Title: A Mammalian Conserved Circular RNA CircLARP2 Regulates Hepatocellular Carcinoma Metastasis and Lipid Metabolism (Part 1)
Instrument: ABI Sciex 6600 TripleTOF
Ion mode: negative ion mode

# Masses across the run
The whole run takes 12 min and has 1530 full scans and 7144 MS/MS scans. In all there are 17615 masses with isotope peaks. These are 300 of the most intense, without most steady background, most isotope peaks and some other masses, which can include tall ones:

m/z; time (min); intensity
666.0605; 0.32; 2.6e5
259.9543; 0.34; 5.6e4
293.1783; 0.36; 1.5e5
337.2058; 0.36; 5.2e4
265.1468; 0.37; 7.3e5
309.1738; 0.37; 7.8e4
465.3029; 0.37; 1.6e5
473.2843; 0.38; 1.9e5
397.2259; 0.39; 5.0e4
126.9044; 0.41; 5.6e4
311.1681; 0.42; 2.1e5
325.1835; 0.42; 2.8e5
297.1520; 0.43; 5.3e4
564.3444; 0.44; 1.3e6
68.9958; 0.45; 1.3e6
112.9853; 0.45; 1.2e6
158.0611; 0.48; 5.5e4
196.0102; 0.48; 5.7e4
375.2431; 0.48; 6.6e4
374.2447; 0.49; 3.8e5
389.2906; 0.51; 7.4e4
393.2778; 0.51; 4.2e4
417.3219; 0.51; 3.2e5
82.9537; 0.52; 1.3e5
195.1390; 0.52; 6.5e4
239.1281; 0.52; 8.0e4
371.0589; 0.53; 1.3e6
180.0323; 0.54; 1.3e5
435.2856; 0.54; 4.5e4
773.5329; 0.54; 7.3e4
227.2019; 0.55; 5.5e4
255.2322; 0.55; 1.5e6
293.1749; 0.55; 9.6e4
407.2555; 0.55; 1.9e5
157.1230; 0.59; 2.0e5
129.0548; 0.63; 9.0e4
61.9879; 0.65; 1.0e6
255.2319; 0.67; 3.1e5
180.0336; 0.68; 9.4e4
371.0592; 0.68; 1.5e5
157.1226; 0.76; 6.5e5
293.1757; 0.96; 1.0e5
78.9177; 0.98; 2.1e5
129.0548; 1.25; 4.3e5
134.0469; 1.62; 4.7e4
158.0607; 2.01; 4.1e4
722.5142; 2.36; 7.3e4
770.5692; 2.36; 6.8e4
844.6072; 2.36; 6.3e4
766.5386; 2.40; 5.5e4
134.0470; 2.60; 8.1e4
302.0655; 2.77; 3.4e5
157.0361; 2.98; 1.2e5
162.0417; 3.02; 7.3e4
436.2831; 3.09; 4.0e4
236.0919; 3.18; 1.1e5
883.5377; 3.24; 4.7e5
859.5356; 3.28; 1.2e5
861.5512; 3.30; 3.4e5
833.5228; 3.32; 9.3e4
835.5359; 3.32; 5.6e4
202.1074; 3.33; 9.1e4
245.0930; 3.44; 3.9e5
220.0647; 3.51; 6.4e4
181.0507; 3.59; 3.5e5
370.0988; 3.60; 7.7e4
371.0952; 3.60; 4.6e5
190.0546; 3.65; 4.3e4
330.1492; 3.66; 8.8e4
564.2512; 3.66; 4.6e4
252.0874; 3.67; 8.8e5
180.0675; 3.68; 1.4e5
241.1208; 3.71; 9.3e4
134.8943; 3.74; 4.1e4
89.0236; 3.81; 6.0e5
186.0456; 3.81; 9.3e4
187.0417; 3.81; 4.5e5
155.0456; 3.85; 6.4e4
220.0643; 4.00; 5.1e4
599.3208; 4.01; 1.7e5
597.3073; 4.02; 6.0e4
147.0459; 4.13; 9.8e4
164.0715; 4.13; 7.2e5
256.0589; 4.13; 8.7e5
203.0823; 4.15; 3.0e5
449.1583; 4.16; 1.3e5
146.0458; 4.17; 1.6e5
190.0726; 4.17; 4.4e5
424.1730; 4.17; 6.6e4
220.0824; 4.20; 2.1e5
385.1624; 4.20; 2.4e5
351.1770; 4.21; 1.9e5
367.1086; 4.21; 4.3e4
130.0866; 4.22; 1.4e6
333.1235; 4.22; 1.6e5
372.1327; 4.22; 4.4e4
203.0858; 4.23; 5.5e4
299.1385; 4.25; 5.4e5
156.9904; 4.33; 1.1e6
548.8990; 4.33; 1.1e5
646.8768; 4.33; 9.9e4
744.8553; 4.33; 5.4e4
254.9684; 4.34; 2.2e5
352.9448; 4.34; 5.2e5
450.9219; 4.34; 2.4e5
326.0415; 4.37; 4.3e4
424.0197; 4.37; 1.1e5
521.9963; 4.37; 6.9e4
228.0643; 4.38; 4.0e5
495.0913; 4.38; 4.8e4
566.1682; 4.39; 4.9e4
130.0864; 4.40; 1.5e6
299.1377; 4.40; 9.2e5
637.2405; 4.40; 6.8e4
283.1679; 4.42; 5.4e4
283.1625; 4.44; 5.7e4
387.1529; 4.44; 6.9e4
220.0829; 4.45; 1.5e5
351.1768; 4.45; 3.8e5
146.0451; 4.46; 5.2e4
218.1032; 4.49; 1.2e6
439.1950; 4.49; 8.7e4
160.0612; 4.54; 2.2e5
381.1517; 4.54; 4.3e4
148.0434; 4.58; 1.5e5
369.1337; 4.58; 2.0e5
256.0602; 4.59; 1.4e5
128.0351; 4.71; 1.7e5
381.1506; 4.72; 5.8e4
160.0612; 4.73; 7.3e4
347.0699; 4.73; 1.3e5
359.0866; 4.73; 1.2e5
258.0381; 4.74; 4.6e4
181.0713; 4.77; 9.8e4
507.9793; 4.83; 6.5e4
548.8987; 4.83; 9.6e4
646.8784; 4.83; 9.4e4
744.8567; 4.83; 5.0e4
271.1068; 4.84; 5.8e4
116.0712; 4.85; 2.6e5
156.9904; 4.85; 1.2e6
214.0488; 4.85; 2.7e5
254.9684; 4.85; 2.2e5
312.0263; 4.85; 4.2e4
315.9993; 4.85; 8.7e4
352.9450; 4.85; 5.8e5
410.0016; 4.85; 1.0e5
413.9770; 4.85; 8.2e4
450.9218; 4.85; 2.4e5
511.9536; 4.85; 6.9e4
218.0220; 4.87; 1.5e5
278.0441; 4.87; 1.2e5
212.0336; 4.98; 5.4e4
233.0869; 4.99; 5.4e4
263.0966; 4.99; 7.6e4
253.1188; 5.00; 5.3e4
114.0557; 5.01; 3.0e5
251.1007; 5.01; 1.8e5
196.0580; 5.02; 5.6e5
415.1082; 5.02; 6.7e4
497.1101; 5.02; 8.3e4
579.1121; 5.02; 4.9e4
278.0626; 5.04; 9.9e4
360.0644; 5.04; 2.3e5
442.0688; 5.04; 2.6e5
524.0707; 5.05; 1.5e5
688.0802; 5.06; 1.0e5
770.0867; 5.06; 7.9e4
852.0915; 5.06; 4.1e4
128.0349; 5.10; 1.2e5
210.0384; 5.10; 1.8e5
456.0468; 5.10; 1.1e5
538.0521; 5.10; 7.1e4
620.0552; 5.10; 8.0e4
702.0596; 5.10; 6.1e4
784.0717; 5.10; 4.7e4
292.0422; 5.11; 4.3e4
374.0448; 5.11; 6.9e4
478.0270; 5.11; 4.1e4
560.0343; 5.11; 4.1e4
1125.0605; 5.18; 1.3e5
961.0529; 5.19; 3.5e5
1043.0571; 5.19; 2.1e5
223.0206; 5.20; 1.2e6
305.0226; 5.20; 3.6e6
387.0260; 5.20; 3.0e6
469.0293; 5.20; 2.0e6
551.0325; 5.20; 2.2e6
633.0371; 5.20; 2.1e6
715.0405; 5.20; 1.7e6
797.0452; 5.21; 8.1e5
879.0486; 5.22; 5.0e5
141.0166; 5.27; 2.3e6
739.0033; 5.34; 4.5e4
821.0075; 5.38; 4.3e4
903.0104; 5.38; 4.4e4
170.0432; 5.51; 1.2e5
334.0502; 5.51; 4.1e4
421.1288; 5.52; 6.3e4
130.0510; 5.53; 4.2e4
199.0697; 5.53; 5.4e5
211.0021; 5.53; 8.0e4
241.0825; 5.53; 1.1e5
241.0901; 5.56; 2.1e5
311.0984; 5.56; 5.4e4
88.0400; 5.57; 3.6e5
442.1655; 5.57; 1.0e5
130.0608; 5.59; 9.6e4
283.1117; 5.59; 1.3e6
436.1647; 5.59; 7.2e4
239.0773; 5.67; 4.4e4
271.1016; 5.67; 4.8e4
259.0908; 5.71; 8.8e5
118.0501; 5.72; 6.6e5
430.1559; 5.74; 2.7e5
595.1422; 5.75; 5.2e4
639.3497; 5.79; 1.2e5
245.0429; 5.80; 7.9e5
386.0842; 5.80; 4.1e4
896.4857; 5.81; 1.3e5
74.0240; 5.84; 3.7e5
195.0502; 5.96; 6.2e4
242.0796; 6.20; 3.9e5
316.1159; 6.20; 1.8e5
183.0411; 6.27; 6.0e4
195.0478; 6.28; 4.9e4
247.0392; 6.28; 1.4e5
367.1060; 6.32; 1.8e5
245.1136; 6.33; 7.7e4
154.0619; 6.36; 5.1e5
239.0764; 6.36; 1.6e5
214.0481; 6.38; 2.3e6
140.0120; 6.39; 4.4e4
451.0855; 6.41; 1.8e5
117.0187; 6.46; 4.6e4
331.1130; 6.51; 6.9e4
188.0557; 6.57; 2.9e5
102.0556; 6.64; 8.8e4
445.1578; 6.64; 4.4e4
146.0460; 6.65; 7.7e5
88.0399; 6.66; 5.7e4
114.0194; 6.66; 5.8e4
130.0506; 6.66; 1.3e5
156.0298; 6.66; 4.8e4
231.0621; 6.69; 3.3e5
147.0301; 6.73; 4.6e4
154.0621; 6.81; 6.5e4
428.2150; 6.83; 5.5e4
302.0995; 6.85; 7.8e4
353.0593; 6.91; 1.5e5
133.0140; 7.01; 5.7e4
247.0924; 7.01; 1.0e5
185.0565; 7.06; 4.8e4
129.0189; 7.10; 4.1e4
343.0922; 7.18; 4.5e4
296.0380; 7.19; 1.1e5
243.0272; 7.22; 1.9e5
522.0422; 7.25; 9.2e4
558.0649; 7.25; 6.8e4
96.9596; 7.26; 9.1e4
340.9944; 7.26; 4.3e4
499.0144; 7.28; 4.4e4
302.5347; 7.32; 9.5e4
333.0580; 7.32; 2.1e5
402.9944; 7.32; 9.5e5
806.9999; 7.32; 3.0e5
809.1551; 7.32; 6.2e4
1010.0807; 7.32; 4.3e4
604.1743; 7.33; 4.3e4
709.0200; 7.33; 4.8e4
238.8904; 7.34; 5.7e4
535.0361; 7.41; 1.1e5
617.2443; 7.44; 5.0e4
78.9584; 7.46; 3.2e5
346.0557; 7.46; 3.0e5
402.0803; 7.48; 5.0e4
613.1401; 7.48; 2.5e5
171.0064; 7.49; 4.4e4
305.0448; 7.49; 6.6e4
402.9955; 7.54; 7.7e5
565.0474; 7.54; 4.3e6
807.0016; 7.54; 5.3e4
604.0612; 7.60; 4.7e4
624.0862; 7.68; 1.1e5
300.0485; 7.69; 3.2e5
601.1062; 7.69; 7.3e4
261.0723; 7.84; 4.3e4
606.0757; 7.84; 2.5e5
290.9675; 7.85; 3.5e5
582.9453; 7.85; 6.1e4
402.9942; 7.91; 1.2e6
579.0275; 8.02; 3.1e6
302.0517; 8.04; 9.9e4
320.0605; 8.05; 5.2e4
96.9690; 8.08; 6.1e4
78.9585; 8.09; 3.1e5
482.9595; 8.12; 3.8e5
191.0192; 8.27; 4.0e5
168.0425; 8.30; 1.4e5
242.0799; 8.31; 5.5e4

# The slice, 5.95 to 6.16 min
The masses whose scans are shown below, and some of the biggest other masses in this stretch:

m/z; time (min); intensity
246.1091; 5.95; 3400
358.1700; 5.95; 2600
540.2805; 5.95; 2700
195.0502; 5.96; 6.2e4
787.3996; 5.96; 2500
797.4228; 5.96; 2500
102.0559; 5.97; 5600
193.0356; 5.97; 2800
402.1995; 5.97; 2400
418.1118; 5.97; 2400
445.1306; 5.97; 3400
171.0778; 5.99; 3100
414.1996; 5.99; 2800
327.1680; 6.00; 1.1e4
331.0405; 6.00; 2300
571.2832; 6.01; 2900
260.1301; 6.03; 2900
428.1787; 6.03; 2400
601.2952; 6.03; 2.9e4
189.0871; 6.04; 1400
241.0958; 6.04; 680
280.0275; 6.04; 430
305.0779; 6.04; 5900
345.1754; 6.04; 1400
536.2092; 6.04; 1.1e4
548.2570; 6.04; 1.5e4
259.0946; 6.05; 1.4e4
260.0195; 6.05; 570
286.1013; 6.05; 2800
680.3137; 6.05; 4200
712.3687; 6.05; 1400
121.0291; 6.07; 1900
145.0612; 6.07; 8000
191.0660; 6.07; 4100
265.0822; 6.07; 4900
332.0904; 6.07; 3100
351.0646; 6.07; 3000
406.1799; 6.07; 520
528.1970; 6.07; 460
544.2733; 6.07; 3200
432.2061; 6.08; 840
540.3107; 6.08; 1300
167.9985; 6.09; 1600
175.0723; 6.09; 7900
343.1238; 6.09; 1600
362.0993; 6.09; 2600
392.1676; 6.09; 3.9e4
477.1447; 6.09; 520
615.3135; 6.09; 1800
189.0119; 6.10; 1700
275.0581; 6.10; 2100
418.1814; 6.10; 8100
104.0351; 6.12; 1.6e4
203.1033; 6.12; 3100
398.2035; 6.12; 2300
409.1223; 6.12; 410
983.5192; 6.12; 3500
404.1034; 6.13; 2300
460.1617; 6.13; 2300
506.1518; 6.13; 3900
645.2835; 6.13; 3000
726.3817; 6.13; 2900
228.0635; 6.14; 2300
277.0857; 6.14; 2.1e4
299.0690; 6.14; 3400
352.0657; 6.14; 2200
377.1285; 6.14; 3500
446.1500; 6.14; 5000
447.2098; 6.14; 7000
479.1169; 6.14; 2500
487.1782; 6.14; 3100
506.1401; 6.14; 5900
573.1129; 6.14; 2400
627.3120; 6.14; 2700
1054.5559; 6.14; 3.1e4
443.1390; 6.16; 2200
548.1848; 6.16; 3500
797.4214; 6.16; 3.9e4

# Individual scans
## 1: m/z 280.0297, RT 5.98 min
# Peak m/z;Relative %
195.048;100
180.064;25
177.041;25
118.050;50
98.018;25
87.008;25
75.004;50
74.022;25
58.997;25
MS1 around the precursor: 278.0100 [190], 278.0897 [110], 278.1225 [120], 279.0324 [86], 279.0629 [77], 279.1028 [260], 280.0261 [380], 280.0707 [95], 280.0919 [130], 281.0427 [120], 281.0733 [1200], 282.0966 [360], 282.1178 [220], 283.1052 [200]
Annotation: Fragments with one fitting formula: 118.050 C4H8NO3-, 87.008 C3H3O3-.

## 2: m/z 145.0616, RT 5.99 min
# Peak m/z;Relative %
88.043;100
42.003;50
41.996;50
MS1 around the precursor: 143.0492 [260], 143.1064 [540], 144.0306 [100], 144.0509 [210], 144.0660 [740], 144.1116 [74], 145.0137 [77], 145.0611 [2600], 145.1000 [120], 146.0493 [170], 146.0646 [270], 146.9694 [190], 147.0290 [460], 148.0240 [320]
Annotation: Ion formula probably C5H9N2O3-. Much of the strong signal is not assigned to this ion.

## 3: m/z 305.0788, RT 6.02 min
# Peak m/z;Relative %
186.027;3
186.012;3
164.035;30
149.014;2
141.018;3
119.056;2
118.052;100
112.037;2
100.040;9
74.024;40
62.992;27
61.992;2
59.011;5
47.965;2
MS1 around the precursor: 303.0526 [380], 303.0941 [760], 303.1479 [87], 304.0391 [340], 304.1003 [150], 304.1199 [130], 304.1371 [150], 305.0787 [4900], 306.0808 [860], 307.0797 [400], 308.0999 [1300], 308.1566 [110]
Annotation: Fragments with one fitting formula: 100.040 C4H6NO2-, 74.024 C2H4NO2-. Commonly read as 74.024 (glycinate), though other structures fit.

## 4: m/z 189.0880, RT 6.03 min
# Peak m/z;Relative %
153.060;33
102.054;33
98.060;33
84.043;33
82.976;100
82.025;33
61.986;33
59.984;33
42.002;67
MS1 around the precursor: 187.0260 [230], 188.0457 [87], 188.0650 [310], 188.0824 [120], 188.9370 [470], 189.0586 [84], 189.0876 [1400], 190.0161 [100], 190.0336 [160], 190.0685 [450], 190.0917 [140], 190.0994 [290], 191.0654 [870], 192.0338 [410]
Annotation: Ion formula probably C7H13N2O4-. Much of the strong signal is not assigned to this ion.

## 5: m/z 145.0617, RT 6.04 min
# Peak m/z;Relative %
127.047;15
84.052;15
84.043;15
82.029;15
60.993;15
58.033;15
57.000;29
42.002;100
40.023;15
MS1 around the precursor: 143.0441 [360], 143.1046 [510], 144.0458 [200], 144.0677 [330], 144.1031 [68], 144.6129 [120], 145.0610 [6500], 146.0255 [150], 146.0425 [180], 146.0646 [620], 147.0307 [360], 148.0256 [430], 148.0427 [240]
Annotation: The ion is C5H9N2O3-. A better scan would help confirm this. Much of the strong signal is not assigned to this ion.

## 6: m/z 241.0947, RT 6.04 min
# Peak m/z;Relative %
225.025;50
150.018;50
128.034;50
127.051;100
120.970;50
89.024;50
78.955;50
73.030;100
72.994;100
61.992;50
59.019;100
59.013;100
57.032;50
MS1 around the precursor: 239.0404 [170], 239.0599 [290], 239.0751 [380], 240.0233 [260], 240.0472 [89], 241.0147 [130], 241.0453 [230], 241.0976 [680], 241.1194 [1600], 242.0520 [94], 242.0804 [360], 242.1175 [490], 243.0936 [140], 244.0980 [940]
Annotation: Ion formula probably C8H17O8-. A better scan would help confirm this. Much of the strong signal is not assigned to this ion. The spectrum may be mixed.

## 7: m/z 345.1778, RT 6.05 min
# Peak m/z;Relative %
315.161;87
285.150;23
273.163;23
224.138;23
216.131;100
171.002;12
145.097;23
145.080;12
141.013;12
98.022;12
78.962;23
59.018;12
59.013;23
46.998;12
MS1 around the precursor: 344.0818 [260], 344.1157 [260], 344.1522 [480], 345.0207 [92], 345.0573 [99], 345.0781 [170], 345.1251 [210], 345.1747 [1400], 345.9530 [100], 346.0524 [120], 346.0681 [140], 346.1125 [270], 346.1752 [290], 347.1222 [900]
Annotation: Ion formula probably C14H25N4O6-. Much of the strong signal is not assigned to this ion.

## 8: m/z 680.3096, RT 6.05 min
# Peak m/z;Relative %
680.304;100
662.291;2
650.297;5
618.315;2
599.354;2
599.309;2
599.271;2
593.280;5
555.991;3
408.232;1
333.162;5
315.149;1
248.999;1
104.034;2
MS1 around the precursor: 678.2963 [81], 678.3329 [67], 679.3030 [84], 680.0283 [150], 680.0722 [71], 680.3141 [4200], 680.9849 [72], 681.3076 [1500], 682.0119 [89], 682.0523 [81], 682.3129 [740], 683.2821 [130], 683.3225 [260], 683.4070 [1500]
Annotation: Neutral losses: CH2O to 650.297.

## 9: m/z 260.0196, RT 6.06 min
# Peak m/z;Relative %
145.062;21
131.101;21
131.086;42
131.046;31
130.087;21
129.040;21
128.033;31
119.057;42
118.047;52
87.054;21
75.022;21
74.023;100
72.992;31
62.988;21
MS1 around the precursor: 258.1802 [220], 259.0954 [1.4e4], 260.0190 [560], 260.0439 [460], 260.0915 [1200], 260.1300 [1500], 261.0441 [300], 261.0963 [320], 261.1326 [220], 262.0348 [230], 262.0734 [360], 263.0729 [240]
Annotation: Fragments with one fitting formula: 72.992 C2HO3-. The spectrum may be mixed.

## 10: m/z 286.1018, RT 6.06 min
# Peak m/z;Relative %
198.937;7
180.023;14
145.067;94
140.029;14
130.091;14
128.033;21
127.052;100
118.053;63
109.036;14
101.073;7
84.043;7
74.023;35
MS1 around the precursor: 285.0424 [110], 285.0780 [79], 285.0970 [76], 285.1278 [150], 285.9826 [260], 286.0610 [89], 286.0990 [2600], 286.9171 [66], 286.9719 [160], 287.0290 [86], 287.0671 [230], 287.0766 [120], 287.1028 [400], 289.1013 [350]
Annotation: Fragments with one fitting formula: 101.073 C4H9N2O-. Formula candidates: C12H14F2N3O3-, score 0.43.

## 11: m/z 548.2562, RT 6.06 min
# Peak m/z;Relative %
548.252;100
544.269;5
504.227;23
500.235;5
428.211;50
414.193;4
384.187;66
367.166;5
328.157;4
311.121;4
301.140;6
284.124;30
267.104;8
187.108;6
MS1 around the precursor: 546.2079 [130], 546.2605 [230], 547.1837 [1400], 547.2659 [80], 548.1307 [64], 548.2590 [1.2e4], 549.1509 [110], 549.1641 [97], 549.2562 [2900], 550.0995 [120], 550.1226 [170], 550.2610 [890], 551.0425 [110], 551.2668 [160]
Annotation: Not annotated.

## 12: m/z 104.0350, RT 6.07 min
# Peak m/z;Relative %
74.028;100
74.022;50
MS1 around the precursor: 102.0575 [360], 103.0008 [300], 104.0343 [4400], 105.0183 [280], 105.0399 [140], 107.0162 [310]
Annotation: The ion is C3H6NO3-. A better scan would help confirm this.

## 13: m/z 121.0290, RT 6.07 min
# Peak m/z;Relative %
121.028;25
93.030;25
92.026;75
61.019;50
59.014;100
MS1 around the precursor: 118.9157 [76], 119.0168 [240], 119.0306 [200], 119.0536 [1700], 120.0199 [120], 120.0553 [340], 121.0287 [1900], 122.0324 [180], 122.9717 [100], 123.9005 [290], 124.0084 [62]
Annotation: Ion formula probably C7H5O2-.

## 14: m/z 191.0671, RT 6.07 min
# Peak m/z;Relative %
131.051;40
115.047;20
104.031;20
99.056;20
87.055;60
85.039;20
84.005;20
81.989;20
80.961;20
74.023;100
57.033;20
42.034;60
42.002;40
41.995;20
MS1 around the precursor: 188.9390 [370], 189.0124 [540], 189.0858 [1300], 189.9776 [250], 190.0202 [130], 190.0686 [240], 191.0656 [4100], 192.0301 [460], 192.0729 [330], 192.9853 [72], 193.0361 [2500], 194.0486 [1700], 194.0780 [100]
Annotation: Ion formula probably C6H11N2O5-. Much of the strong signal is not assigned to this ion.

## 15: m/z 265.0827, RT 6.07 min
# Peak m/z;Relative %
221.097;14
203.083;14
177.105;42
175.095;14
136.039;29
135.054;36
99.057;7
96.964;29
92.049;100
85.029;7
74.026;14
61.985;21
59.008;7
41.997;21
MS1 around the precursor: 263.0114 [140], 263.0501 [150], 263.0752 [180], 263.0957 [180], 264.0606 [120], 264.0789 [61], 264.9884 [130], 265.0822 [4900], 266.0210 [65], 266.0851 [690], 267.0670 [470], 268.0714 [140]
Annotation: The ion is C12H13N2O5-. A better scan would help confirm this.

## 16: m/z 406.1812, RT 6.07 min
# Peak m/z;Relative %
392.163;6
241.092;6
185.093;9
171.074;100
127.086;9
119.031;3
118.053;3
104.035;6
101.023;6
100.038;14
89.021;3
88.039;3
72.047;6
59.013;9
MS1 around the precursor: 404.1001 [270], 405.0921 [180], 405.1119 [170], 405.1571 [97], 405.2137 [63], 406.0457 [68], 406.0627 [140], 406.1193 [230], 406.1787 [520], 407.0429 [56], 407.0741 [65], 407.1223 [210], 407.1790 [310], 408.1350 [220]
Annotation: Fragments with one fitting formula: 104.035 C3H6NO3-, 72.047 C3H6NO-, 59.013 C2H3O2-. The spectrum may be mixed.

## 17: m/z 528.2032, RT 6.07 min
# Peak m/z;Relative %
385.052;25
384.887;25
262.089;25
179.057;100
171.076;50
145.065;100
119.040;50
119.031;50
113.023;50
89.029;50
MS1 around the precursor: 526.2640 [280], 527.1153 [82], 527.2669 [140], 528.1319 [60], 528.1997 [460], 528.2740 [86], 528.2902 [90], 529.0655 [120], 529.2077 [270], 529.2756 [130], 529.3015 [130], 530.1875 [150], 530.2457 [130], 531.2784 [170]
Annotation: Not annotated. The spectrum may be mixed.

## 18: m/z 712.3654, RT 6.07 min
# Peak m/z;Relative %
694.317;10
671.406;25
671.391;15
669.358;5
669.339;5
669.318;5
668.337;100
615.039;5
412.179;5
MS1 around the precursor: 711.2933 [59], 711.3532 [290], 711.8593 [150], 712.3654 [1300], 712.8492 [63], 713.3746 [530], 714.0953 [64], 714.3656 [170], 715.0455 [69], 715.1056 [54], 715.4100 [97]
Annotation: Formula candidates: C46H50NO6-, score 0.44.

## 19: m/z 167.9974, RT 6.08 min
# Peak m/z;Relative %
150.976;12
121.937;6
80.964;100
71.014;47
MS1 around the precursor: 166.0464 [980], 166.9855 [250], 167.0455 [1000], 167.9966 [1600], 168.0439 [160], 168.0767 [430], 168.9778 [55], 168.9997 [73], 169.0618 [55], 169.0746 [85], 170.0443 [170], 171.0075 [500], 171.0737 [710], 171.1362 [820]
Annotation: Likely cysteic acid, NC(CS(=O)(=O)O)C(=O)O (C3H7NO5S, [M-H]-). Likely class: Carboxylic acids and derivatives.
Candidates for C3H7NO5S [M-H]-, with the chance of each: cysteic acid, NC(CS(=O)(=O)O)C(=O)O, p=0.77; other, p=0.23
Fragment ions: m/z 71.014 C3H3O2- loss of H3NO3S; m/z 80.964 HO3S- loss of C3H5NO2

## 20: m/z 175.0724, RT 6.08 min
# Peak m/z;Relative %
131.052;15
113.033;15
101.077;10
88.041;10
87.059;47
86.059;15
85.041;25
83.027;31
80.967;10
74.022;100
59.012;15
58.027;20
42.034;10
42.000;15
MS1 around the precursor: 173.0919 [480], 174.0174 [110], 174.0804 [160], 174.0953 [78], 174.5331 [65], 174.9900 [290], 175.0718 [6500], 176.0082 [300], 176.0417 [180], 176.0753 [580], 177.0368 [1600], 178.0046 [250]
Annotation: Ion formula probably C6H11N2O4-. Much of the strong signal is not assigned to this ion.

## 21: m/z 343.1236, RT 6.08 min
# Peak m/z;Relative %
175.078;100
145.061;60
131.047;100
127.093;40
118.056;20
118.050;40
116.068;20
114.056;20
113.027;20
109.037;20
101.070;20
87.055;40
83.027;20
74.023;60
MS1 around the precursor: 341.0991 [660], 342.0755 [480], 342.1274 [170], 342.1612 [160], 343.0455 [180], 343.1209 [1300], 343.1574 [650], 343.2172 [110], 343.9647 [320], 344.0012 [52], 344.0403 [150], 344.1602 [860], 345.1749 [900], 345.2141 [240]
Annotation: Fragments with one fitting formula: 118.050 C4H8NO3-, 114.056 C5H8NO2-, 87.055 C3H7N2O-.

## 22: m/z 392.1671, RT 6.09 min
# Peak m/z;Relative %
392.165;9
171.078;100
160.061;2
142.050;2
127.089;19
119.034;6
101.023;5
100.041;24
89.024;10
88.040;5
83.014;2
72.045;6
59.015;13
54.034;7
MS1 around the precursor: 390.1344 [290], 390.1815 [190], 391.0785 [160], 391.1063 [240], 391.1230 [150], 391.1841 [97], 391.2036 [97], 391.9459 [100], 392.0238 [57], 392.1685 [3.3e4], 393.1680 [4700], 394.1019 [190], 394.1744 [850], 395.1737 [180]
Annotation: C15H26N3O9-; most likely C15H27N3O9 as [M-H]-. No structure assigned. Likely class: Organooxygen compounds.
Candidates for C15H27N3O9 [M-H]-, with the chance of each: CC(=O)NC1C(OC(C)C(N)C(=O)NC(C)C(=O)O)OC(CO)C(O)C1O (in silico), p=0.09; CC(=O)NC1C(OC(C)C(NC(=O)C(C)N)C(=O)O)OC(CO)C(O)C1O (in silico), p=0.05; other, p=0.86
Fragment ions: m/z 54.034 C3H4N-; m/z 59.015 C2H3O2-; m/z 72.045 C3H6NO-; m/z 88.040 C3H6NO2-; m/z 89.024 C3H5O3-; m/z 100.041 C4H6NO2-; m/z 119.034 C4H7O4-; m/z 127.089 C6H11N2O-; m/z 171.078 C7H11N2O3-; m/z 392.165 C15H26N3O9- (precursor)

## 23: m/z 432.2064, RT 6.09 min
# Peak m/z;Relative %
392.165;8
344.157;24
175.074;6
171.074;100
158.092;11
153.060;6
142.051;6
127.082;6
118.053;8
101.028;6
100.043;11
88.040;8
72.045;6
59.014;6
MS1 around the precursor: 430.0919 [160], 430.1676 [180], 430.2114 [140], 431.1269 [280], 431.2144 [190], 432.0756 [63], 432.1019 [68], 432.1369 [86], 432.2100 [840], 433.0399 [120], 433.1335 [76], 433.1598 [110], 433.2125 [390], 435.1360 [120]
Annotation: Fragments with one fitting formula: 142.051 C6H8NO3-, 88.040 C3H6NO2-, 72.045 C3H6NO-, 59.014 C2H3O2-.

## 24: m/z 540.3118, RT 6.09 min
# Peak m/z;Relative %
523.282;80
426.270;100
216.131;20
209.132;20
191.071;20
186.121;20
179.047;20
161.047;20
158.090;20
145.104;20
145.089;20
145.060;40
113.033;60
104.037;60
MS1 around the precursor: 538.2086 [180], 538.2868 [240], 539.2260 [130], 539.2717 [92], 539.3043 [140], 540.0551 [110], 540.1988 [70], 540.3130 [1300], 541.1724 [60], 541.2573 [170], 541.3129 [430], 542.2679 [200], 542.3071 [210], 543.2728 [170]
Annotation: Neutral losses: NH3 to 523.282.

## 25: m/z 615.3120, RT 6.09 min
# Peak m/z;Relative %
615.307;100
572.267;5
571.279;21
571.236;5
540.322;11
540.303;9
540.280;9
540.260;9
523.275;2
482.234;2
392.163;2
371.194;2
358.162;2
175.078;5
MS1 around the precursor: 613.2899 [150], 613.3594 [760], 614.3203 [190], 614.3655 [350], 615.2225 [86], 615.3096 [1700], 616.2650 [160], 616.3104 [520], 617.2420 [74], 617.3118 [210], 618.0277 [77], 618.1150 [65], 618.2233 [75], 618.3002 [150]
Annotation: Neutral losses: C2H5NO2 to 540.280.

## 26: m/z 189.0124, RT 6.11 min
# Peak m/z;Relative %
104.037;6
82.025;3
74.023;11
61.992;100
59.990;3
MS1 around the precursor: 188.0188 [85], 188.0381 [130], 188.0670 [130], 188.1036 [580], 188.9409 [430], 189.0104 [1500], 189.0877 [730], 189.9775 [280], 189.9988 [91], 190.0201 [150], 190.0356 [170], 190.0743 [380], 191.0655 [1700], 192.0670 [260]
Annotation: Formula candidates: C11H6ClO-, score 0.33.

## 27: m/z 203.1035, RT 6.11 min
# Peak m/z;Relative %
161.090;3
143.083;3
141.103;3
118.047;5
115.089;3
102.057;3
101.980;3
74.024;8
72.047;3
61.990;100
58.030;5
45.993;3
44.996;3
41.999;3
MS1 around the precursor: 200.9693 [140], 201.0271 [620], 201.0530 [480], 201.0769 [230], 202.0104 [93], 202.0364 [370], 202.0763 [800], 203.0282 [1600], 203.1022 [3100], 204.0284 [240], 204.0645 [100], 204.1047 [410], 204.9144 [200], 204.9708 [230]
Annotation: The ion is C8H15N2O4-.

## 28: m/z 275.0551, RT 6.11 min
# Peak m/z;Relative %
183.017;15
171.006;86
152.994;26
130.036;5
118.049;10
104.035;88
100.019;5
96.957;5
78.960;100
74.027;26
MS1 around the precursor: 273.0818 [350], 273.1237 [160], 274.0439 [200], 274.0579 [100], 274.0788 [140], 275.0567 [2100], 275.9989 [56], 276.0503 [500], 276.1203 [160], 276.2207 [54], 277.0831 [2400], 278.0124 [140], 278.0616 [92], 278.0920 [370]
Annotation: Fragments with one fitting formula: 104.035 C3H6NO3-. Formula candidates: C9H12ClN4O4-, score 0.10.

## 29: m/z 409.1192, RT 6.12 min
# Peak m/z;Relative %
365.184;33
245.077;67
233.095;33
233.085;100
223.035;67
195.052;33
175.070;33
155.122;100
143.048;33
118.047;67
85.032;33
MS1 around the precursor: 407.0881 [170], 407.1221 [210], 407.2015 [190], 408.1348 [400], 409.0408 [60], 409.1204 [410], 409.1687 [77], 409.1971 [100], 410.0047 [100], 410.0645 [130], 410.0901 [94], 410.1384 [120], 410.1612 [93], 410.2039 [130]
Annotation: Ion formula probably C17H21N4O6S-.
Fragment ions: m/z 143.048 C8H5N3-•; m/z 195.052 C7H7N4O3-; m/z 223.035 C9H7N2O5- loss of C8H14N2OS; m/z 233.095 C9H17N2O3S- loss of C8H4N2O3

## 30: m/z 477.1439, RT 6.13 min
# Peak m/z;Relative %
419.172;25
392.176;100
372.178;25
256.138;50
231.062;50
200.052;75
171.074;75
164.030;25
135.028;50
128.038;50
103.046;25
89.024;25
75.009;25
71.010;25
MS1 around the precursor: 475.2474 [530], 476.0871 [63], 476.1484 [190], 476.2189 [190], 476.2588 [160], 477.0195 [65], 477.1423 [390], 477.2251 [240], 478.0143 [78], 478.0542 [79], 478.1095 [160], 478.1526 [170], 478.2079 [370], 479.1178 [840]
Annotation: Fragments with one fitting formula: 89.024 C3H5O3-, 75.009 C2H3O3-. Commonly read as 89.024 (lactate), though other structures fit. The spectrum may be mixed.

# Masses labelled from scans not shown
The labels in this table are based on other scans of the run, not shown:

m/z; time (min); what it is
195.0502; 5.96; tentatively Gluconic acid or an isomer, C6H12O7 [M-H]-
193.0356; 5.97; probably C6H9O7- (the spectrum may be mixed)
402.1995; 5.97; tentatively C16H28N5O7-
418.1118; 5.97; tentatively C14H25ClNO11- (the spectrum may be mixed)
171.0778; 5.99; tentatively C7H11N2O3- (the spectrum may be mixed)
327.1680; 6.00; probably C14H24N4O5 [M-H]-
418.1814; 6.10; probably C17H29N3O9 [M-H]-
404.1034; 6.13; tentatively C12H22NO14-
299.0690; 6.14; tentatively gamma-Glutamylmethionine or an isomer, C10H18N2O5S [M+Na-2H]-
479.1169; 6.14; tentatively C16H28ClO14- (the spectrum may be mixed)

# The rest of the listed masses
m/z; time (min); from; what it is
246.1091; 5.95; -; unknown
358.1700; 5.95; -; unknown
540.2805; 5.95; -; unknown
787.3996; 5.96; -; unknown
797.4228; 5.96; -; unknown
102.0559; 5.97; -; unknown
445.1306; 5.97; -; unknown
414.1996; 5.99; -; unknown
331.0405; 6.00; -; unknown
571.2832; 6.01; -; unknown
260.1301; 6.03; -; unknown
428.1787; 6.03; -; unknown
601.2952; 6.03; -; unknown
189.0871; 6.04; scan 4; tentatively C7H13N2O4- (the spectrum may be mixed)
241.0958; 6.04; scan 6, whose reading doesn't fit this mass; unknown
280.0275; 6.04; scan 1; unknown
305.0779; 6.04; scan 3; unknown
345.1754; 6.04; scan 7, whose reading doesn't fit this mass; unknown
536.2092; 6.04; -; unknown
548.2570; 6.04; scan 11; unknown
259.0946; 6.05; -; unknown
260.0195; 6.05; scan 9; unknown
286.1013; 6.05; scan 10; unknown
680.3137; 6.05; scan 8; unknown
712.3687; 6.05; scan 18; unknown
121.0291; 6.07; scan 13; tentatively C7H5O2-
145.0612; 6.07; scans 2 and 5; tentatively C5H9N2O3- (the spectrum may be mixed)
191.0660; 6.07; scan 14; tentatively C6H11N2O5- (the spectrum may be mixed)
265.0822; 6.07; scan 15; probably C12H13N2O5-
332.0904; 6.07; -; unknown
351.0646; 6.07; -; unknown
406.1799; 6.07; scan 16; unknown
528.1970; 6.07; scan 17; unknown
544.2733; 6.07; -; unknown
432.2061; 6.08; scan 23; unknown
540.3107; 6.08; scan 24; unknown
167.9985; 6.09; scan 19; likely cysteic acid, C3H7NO5S [M-H]-
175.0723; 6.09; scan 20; tentatively C6H11N2O4- (the spectrum may be mixed)
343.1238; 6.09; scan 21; unknown
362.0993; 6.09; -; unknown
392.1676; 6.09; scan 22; probably C15H27N3O9 [M-H]-
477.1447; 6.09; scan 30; unknown
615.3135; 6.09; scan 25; unknown
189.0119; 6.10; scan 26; unknown
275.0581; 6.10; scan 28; unknown
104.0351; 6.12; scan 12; probably C3H6NO3-
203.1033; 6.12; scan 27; probably C8H15N2O4-
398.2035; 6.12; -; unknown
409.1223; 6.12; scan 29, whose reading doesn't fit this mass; unknown
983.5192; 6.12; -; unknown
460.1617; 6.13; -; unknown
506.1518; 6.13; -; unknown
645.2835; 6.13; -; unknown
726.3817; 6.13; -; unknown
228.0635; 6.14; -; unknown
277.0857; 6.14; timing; probably [M-H]- of the molecule that gives 299.0690 (tentatively gamma-Glutamylmethionine or an isomer)
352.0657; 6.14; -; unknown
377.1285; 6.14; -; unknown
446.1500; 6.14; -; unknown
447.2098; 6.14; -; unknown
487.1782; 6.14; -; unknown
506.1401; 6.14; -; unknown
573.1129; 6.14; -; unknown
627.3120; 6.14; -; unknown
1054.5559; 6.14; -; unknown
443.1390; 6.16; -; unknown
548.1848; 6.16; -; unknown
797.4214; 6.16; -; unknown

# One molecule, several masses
- At 6.14 min, 2 masses probably come from one molecule, tentatively gamma-Glutamylmethionine or an isomer (C10H18N2O5S): 299.0690 [M+Na-2H]- and 277.0857 [M-H]-.